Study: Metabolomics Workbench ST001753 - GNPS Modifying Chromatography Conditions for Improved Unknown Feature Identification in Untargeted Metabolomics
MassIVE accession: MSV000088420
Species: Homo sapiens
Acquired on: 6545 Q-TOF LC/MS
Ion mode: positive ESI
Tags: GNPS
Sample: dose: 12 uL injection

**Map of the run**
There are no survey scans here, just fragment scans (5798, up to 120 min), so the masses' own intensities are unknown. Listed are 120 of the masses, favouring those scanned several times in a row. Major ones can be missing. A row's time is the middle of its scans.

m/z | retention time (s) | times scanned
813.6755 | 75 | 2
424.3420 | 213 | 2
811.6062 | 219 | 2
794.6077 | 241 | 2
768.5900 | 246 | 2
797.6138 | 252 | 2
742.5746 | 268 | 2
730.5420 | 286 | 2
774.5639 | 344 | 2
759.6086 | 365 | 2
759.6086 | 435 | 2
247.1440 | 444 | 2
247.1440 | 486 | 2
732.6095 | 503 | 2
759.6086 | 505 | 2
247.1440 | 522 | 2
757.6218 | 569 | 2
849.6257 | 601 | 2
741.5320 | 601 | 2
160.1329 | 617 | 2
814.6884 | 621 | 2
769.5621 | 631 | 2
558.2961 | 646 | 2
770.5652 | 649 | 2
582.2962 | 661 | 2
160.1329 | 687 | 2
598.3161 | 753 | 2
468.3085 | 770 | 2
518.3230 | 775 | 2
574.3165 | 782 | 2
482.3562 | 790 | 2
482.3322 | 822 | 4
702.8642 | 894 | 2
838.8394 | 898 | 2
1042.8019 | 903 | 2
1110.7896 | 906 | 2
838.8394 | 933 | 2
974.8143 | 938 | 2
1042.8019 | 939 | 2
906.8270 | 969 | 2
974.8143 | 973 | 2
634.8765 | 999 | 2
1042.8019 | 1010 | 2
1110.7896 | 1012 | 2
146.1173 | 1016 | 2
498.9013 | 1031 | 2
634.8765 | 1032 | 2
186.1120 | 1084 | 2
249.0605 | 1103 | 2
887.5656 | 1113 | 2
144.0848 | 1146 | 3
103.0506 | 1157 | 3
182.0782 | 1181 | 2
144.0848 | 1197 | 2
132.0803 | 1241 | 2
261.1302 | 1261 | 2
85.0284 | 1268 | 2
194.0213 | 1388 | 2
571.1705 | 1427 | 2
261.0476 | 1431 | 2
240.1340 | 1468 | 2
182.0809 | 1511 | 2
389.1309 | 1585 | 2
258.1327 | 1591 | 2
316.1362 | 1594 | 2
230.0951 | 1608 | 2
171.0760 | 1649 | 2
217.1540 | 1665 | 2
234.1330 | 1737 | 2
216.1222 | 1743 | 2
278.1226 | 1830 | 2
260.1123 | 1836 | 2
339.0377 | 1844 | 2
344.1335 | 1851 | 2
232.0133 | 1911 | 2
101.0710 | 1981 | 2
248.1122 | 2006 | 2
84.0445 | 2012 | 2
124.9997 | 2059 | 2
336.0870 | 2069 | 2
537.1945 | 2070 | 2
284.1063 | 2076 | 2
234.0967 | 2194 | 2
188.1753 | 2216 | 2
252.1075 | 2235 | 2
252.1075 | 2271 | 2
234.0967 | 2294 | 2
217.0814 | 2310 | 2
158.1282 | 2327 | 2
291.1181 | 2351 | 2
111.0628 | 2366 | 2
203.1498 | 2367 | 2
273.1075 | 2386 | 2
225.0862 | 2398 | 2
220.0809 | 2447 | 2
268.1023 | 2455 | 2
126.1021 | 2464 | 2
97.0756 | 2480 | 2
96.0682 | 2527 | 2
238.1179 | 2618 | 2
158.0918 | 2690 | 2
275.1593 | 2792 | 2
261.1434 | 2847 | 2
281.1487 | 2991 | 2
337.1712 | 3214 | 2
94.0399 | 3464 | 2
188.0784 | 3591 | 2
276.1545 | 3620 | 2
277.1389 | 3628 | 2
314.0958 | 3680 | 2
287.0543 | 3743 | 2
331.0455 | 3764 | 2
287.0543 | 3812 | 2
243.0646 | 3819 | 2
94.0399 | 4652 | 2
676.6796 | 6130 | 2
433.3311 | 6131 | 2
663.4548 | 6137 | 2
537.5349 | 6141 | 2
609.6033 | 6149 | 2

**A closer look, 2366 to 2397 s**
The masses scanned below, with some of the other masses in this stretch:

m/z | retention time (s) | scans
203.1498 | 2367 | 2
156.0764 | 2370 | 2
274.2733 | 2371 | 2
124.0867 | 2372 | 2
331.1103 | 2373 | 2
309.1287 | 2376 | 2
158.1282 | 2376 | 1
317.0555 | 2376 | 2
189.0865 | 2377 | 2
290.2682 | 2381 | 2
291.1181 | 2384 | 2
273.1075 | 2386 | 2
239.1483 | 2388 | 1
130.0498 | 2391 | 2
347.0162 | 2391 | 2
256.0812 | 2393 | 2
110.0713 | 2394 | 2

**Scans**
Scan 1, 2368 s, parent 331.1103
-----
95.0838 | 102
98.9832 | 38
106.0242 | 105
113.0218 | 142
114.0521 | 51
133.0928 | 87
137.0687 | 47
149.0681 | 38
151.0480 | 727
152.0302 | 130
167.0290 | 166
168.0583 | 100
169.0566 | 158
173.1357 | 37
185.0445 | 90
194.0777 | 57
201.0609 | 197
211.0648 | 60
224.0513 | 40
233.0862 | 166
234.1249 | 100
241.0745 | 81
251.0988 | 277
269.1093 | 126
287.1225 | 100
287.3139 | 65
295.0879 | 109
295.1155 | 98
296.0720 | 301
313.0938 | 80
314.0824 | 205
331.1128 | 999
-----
Ion formula probably C11H20N2NaO8+.
Peak assignments: m/z 113.0218 C3H6NaO3+ | m/z 114.0521 C3H9NNaO2+ | m/z 137.0687 C5H10N2NaO+ (loss of C6H10O7) | m/z 149.0681 C6H10N2NaO+ (loss of C5H10O7) | m/z 151.0480 C5H8N2NaO2+ (loss of C6H12O6) | m/z 167.0290 C3H7N2O6+ (loss of C8H13NaO2) | m/z 185.0445 C8H9O5+ | m/z 194.0777 C8H13NNaO3+ (loss of C3H7NO5) | m/z 201.0609 C5H13O8+ (loss of C6H7N2Na) | m/z 224.0513 C8H11NNaO5+ (loss of C3H9NO3) | m/z 251.0988 C10H16N2NaO4+ (loss of CH4O4) | m/z 269.1093 C10H18N2NaO5+ (loss of CH2O3) | m/z 287.1225 C10H20N2NaO6+ (loss of CO2) | m/z 314.0824 C11H17NNaO8+ (loss of NH3) | m/z 331.1128 C11H20N2NaO8+ (precursor)

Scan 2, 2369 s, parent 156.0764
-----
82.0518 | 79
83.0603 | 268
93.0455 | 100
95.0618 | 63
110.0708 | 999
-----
[M+H]+ of histidine (C6H9N3O2); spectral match. NC(Cc1cnc[nH]1)C(=O)O.
Peak assignments: m/z 83.0603 C4H7N2+ (loss of C2H3NO2) | m/z 93.0455 C5H5N2+ (loss of CH5NO2) | m/z 110.0708 C5H8N3+ histidine immonium

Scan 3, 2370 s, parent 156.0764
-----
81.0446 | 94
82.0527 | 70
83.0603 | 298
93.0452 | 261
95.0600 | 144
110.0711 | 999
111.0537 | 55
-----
histidine, C6H9N3O2, [M+H]+, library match (level 2). SMILES NC(Cc1cnc[nH]1)C(=O)O No standard was run, so an isomer is possible. Class: Organic acids and derivatives / Carboxylic acids and derivatives.
Peak assignments: m/z 81.0446 C4H5N2+ (loss of C2H5NO2) | m/z 83.0603 C4H7N2+ (loss of C2H3NO2) | m/z 93.0452 C5H5N2+ (loss of CH5NO2) | m/z 95.0600 C5H7N2+ (loss of CH3NO2) | m/z 110.0711 C5H8N3+ histidine immonium

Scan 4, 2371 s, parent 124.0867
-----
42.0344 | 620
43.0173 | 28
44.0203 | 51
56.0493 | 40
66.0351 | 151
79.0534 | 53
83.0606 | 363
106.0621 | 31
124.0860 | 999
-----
Ion formula C6H10N3+; adduct and structure open.
Peak assignments: m/z 42.0344 C2H4N+ (loss of C4H6N2) | m/z 56.0493 C3H6N+ (loss of C3H4N2) | m/z 83.0606 C4H7N2+ (loss of C2H3N) | m/z 124.0860 C6H10N3+ (precursor)

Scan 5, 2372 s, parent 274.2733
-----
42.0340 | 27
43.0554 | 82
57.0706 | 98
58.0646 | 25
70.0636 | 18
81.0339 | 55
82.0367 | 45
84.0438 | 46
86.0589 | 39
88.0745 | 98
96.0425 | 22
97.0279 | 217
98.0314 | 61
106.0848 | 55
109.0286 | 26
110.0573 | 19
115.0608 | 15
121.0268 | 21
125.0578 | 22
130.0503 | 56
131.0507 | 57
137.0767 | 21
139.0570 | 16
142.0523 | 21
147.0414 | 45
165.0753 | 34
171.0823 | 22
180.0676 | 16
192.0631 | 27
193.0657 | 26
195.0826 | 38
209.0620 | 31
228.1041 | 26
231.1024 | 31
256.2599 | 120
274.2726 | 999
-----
Ion formula probably C16H36NO2+.

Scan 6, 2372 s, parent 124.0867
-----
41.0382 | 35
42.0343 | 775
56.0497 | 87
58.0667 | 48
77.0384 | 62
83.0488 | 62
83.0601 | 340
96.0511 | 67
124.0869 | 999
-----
Ion formula C6H10N3+; adduct and structure open.
Peak assignments: m/z 41.0382 C3H5+ (loss of C3H5N3) | m/z 42.0343 C2H4N+ (loss of C4H6N2) | m/z 56.0497 C3H6N+ (loss of C3H4N2) | m/z 83.0601 C4H7N2+ (loss of C2H3N) | m/z 124.0869 C6H10N3+ (precursor)

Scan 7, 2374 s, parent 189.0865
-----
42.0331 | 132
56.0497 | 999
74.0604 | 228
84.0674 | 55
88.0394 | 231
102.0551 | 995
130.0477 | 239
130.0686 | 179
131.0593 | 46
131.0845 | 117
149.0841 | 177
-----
C7H13N2O4+; most likely C7H12N2O4 as [M+H]+. No structure assigned. Class: Carboxylic acids and derivatives.
Chance of each structure for C7H12N2O4 [M+H]+: 2-[3-(carboxymethyl)imidazolidin-1-yl]acetic acid, O=C(O)CN1CCN(CC(=O)O)C1 (0.13) | other (0.87)
Peak assignments: m/z 42.0331 C2H4N+ (loss of C5H9NO4) | m/z 56.0497 C3H6N+ (loss of C4H7NO4) | m/z 74.0604 C3H8NO+ (loss of C4H5NO3) | m/z 88.0394 C3H6NO2+ (loss of C4H7NO2) | m/z 102.0551 C4H8NO2+ (loss of C3H5NO2)

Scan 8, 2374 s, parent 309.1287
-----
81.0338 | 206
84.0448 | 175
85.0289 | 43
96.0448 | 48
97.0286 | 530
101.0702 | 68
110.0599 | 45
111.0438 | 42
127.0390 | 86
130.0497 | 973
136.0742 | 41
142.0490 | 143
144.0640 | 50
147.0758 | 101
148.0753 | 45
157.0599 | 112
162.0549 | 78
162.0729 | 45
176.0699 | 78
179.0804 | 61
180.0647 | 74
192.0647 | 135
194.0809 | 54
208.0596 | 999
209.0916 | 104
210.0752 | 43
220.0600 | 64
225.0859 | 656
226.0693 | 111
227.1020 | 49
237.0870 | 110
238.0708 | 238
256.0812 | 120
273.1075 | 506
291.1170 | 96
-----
C11H21N2O8+; most likely C11H20N2O8 as [M+H]+. No structure assigned. Class: Carboxylic acids and derivatives.
Chance of each structure for C11H20N2O8 [M+H]+: NC(=O)CCC(NCC(=O)C(O)C(O)C(O)CO)C(=O)O (0.45) | NC(=O)CCC(NC(C=O)C(O)C(O)C(O)CO)C(=O)O (in silico) (0.03) | other (0.52)
Peak assignments: m/z 81.0338 C5H5O+ | m/z 84.0448 C4H6NO+ | m/z 85.0289 C4H5O2+ | m/z 96.0448 C5H6NO+ | m/z 97.0286 C5H5O2+ | m/z 101.0702 C4H9N2O+ | m/z 110.0599 C6H8NO+ (loss of C5H13NO7) | m/z 111.0438 C6H7O2+ (loss of C5H14N2O6) | m/z 127.0390 C6H7O3+ (loss of C5H14N2O5) | m/z 130.0497 C5H8NO3+ (loss of C6H13NO5) | m/z 142.0490 C6H8NO3+ (loss of C5H13NO5) | m/z 147.0758 C5H11N2O3+ (loss of C6H10O5) | m/z 148.0753 C9H10NO+ | m/z 157.0599 C6H9N2O3+ (loss of C5H12O5) | m/z 162.0549 C9H8NO2+ | m/z 176.0699 C10H10NO2+ | m/z 179.0804 C9H11N2O2+ | m/z 180.0647 C9H10NO3+ | m/z 192.0647 C10H10NO3+ | m/z 194.0809 C10H12NO3+ | m/z 208.0596 C10H10NO4+ | m/z 209.0916 C10H13N2O3+ | m/z 210.0752 C10H12NO4+ | m/z 220.0600 C11H10NO4+ | m/z 225.0859 C10H13N2O4+ | m/z 226.0693 C10H12NO5+ | m/z 227.1020 C10H15N2O4+ | m/z 237.0870 C11H13N2O4+ | m/z 238.0708 C11H12NO5+ | m/z 256.0812 C11H14NO6+ (loss of 2 H2O + NH3) | m/z 273.1075 C11H17N2O6+ (loss of 2 H2O) | m/z 291.1170 C11H19N2O7+ (loss of H2O)

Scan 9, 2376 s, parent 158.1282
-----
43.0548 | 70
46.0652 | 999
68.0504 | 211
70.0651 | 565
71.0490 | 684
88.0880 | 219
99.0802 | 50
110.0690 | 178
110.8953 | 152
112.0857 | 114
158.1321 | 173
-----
Ion formula probably C7H16N3O+.
Peak assignments: m/z 43.0548 C3H7+ (loss of C4H9N3O) | m/z 46.0652 C2H8N+ (loss of C5H8N2O) | m/z 68.0504 C4H6N+ (loss of C3H10N2O) | m/z 70.0651 C4H8N+ (loss of C3H8N2O) | m/z 71.0490 C4H7O+ (loss of C3H9N3) | m/z 99.0802 C6H11O+ (loss of CH5N3)

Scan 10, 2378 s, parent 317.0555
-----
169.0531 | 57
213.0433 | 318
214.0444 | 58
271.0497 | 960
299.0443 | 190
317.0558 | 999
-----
Tentative formulas, best first: C10H13N4O6S+ 0.25. Neutral losses: H2O to 299.0443, CH2O2 to 271.0497.

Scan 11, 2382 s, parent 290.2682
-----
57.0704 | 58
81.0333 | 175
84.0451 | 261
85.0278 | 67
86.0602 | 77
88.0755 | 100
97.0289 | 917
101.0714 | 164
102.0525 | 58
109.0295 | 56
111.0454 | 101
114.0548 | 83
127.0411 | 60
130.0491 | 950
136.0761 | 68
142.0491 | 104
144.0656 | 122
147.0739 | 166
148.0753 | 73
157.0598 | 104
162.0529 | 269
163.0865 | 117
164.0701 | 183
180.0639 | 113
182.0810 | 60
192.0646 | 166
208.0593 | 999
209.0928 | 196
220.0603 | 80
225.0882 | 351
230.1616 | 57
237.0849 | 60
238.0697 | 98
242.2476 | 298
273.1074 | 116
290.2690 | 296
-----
Ion formula probably C16H36NO3+.

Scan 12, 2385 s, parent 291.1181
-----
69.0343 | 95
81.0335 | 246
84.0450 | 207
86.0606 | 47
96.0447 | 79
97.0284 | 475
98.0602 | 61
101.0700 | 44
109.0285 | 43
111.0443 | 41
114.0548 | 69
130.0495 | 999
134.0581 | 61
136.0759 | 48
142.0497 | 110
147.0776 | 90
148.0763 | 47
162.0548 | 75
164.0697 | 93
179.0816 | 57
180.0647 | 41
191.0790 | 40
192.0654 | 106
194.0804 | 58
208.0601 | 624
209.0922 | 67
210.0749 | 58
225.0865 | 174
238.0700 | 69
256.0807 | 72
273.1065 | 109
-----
C11H19N2O7+; most likely C11H18N2O7 as [M+H]+. No structure assigned. Class: Carboxylic acids and derivatives.
Chance of each structure: Chrysopine, NC(=O)CCC1NCC2(OCC(O)C(O)C2O)OC1=O as [M+H]+ (0.25) | NC(=O)CCC(NCC(=O)C(O)C(O)C(O)CO)C(=O)O as [M+H-H2O]+ (0.21) | other (0.54)
Peak assignments: m/z 69.0343 C4H5O+ | m/z 81.0335 C5H5O+ | m/z 84.0450 C4H6NO+ | m/z 86.0606 C4H8NO+ | m/z 96.0447 C5H6NO+ (loss of C6H13NO6) | m/z 97.0284 C5H5O2+ (loss of C6H14N2O5) | m/z 98.0602 C5H8NO+ (loss of C6H11NO6) | m/z 101.0700 C4H9N2O+ (loss of C7H10O6) | m/z 109.0285 C6H5O2+ (loss of C5H14N2O5) | m/z 111.0443 C6H7O2+ (loss of C5H12N2O5) | m/z 114.0548 C5H8NO2+ (loss of C6H11NO5) | m/z 130.0495 C5H8NO3+ (loss of C6H11NO4) | m/z 136.0759 C8H10NO+ (loss of C3H9NO6) | m/z 142.0497 C6H8NO3+ (loss of C5H11NO4) | m/z 148.0763 C9H10NO+ | m/z 162.0548 C9H8NO2+ | m/z 164.0697 C9H10NO2+ | m/z 179.0816 C9H11N2O2+ | m/z 180.0647 C9H10NO3+ | m/z 192.0654 C10H10NO3+ | m/z 194.0804 C10H12NO3+ | m/z 208.0601 C10H10NO4+ | m/z 209.0922 C10H13N2O3+ | m/z 210.0749 C10H12NO4+ | m/z 225.0865 C10H13N2O4+ | m/z 238.0700 C11H12NO5+ (loss of 2 H2O + NH3) | m/z 256.0807 C11H14NO6+ (loss of H2O + NH3) | m/z 273.1065 C11H17N2O6+ (loss of H2O)

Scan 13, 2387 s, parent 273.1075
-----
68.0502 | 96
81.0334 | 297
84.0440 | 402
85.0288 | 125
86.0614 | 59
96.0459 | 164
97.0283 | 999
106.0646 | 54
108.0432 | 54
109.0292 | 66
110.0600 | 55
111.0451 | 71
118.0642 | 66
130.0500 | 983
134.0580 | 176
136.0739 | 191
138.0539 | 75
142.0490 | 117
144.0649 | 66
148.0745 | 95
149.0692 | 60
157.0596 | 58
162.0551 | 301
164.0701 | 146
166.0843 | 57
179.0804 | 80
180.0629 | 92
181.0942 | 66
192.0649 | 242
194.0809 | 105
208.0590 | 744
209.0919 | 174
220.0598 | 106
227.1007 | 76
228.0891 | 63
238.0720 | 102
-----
Elutes with scan 12, and together they fit one molecule, C11H18N2O7, as [M+H]+ there and [M+H-H2O]+ here. The ion is then C11H17N2O6+.
Peak assignments: m/z 68.0502 C4H6N+ | m/z 81.0334 C5H5O+ (loss of C6H12N2O5) | m/z 84.0440 C4H6NO+ (loss of C7H11NO5) | m/z 85.0288 C4H5O2+ (loss of C7H12N2O4) | m/z 97.0283 C5H5O2+ (loss of C6H12N2O4) | m/z 106.0646 C7H8N+ (loss of C4H9NO6) | m/z 109.0292 C6H5O2+ (loss of C5H12N2O4) | m/z 110.0600 C6H8NO+ (loss of C5H9NO5) | m/z 118.0642 C8H8N+ (loss of C3H9NO6) | m/z 130.0500 C5H8NO3+ (loss of C6H9NO3) | m/z 138.0539 C7H8NO2+ (loss of C4H9NO4) | m/z 142.0490 C6H8NO3+ (loss of C5H9NO3) | m/z 144.0649 C6H10NO3+ (loss of C5H7NO3) | m/z 148.0745 C9H10NO+ (loss of C2H7NO5) | m/z 157.0596 C6H9N2O3+ (loss of C5H8O3) | m/z 162.0551 C9H8NO2+ | m/z 164.0701 C9H10NO2+ (loss of C2H7NO4) | m/z 179.0804 C9H11N2O2+ (loss of C2H6O4) | m/z 192.0649 C10H10NO3+ | m/z 194.0809 C10H12NO3+ (loss of CH5NO3) | m/z 208.0590 C10H10NO4+ | m/z 209.0919 C10H13N2O3+ (loss of CH2O2 + H2O) | m/z 220.0598 C11H10NO4+ (loss of 2 H2O + NH3) | m/z 238.0720 C11H12NO5+ (loss of H2O + NH3)

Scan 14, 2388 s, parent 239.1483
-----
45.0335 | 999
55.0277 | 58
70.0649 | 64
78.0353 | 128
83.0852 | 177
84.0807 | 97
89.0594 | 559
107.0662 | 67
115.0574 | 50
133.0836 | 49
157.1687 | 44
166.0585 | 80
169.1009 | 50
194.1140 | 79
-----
[M+H]+ of C10H22O6; best candidate, uncertain: pentaethylene glycol, OCCOCCOCCOCCOCCO. Class: Organooxygen compounds. This scan alone may not settle the call.
Chance of each structure for C10H22O6 [M+H]+: pentaethylene glycol, OCCOCCOCCOCCOCCO (0.61) | other (0.39)
Peak assignments: m/z 45.0335 C2H5O+ (loss of C8H18O5) | m/z 83.0852 C6H11+ | m/z 89.0594 C4H9O2+ (loss of C6H14O4)

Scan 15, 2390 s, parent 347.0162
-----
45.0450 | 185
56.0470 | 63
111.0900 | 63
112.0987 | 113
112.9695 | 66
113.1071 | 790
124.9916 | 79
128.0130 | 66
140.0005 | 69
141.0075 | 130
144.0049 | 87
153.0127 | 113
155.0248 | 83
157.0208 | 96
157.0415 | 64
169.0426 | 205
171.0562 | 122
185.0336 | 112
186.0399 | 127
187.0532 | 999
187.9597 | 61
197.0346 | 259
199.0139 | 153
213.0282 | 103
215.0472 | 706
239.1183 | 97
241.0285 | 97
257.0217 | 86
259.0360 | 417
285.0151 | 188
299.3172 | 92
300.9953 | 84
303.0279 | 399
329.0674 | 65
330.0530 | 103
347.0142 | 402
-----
Tentative formulas, best first: C9H14N2NaO7P2+ 0.11. Neutral losses: CO2 to 303.0279. By mass alone: 113.1071 C6H13N2+.

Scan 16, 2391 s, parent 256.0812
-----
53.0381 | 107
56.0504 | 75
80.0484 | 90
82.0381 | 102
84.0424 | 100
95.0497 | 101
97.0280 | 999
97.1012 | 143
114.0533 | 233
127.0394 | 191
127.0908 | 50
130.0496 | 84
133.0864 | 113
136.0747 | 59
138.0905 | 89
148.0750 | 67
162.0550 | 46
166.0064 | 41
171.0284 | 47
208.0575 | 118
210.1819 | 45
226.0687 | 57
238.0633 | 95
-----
Ion formula probably C11H14NO6+.
Peak assignments: m/z 53.0381 C4H5+ | m/z 56.0504 C3H6N+ | m/z 80.0484 C5H6N+ (loss of C6H8O6) | m/z 95.0497 C6H7O+ (loss of C5H7NO5) | m/z 97.0280 C5H5O2+ (loss of C6H9NO4) | m/z 127.0394 C6H7O3+ (loss of C5H7NO3) | m/z 130.0496 C5H8NO3+ (loss of C6H6O3) | m/z 136.0747 C8H10NO+ (loss of C3H4O5) | m/z 138.0905 C8H12NO+ (loss of C3H2O5) | m/z 148.0750 C9H10NO+ (loss of C2H4O5) | m/z 162.0550 C9H8NO2+ (loss of C2H6O4) | m/z 171.0284 C7H7O5+ (loss of C4H7NO)

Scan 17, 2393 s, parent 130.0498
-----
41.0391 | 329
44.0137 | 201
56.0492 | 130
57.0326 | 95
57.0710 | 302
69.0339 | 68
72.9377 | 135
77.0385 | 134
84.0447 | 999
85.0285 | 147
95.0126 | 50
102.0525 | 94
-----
Ion formula C5H8NO3+; adduct and structure open.
Peak assignments: m/z 41.0391 C3H5+ (loss of C2H3NO3) | m/z 44.0137 CH2NO+ (loss of C4H6O2) | m/z 56.0492 C3H6N+ (loss of C2H2O3) | m/z 57.0326 C3H5O+ (loss of C2H3NO2) | m/z 69.0339 C4H5O+ (loss of CH3NO2) | m/z 84.0447 C4H6NO+ (loss of CH2O2) | m/z 85.0285 C4H5O2+ (loss of CH3NO) | m/z 95.0126 C5H3O2+ (loss of H2O + NH3)

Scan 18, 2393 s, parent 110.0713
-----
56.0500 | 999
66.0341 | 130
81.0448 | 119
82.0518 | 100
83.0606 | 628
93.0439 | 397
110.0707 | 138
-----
C5H8N3+; most likely C5H7N3 as [M+H]+. No structure assigned.
Chance of each structure for C5H7N3 [M+H]+: 2-(1H-imidazol-5-yl)ethenamine, NC=Cc1cnc[nH]1 (0.07) | 3,4-diaminopyridine, N=c1cc[nH]cc1N (0.04) | other (0.89)
Peak assignments: m/z 56.0500 C3H6N+ (loss of C2H2N2) | m/z 66.0341 C4H4N+ (loss of CH4N2) | m/z 81.0448 C4H5N2+ (loss of CH3N) | m/z 83.0606 C4H7N2+ (loss of HCN) | m/z 93.0439 C5H5N2+ (loss of NH3) | m/z 110.0707 C5H8N3+ (precursor)

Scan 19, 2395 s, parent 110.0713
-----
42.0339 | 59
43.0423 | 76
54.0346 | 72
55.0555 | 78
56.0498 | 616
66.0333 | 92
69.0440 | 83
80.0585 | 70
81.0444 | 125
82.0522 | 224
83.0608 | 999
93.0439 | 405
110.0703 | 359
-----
C5H8N3+; most likely C5H7N3 as [M+H]+. No structure assigned.
Chance of each structure for C5H7N3 [M+H]+: 2-(1H-imidazol-5-yl)ethenamine, NC=Cc1cnc[nH]1 (0.06) | 3,4-diaminopyridine, N=c1cc[nH]cc1N (0.04) | other (0.90)
Peak assignments: m/z 42.0339 C2H4N+ (loss of C3H4N2) | m/z 54.0346 C3H4N+ (loss of C2H4N2) | m/z 56.0498 C3H6N+ (loss of C2H2N2) | m/z 66.0333 C4H4N+ (loss of CH4N2) | m/z 69.0440 C3H5N2+ (loss of C2H3N) | m/z 81.0444 C4H5N2+ (loss of CH3N) | m/z 83.0608 C4H7N2+ (loss of HCN) | m/z 93.0439 C5H5N2+ (loss of NH3) | m/z 110.0703 C5H8N3+ (precursor)

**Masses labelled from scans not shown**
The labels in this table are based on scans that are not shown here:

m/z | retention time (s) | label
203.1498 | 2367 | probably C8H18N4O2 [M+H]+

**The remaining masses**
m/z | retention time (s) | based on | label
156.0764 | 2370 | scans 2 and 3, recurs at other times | putatively histidine, C6H9N3O2 [M+H]+ (perhaps background, or a peak's tail)
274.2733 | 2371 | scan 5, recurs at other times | tentatively C16H36NO2+ (perhaps background, or a peak's tail)
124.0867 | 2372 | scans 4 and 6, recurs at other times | C6H10N3+ (perhaps background, or a peak's tail)
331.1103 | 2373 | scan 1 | tentatively C11H20N2NaO8+
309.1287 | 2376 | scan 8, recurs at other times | probably C11H20N2O8 [M+H]+ (perhaps background, or a peak's tail)
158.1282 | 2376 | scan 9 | tentatively C7H16N3O+
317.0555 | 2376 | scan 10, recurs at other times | unassigned (perhaps background, or a peak's tail)
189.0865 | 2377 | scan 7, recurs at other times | probably C7H12N2O4 [M+H]+ (perhaps background, or a peak's tail)
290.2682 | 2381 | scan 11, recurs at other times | tentatively C16H36NO3+ (perhaps background, or a peak's tail)
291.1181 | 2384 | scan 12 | probably C11H18N2O7 [M+H]+
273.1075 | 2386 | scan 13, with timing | probably [M+H-H2O]+ of the molecule that gives 291.1181 (C11H18N2O7)
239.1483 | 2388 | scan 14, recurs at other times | tentatively pentaethylene glycol, C10H22O6 [M+H]+, usually a lab contaminant (perhaps background, or a peak's tail)
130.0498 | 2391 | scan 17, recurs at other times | C5H8NO3+ (perhaps background, or a peak's tail)
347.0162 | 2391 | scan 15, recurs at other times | unassigned (perhaps background, or a peak's tail)
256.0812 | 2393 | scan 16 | tentatively C11H14NO6+
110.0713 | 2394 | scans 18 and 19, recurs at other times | probably C5H7N3 [M+H]+ (perhaps background, or a peak's tail)

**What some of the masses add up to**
- At 2384 s, 2 masses probably come from one molecule, C11H18N2O7: 291.1181 [M+H]+ and 273.1075 [M+H-H2O]+.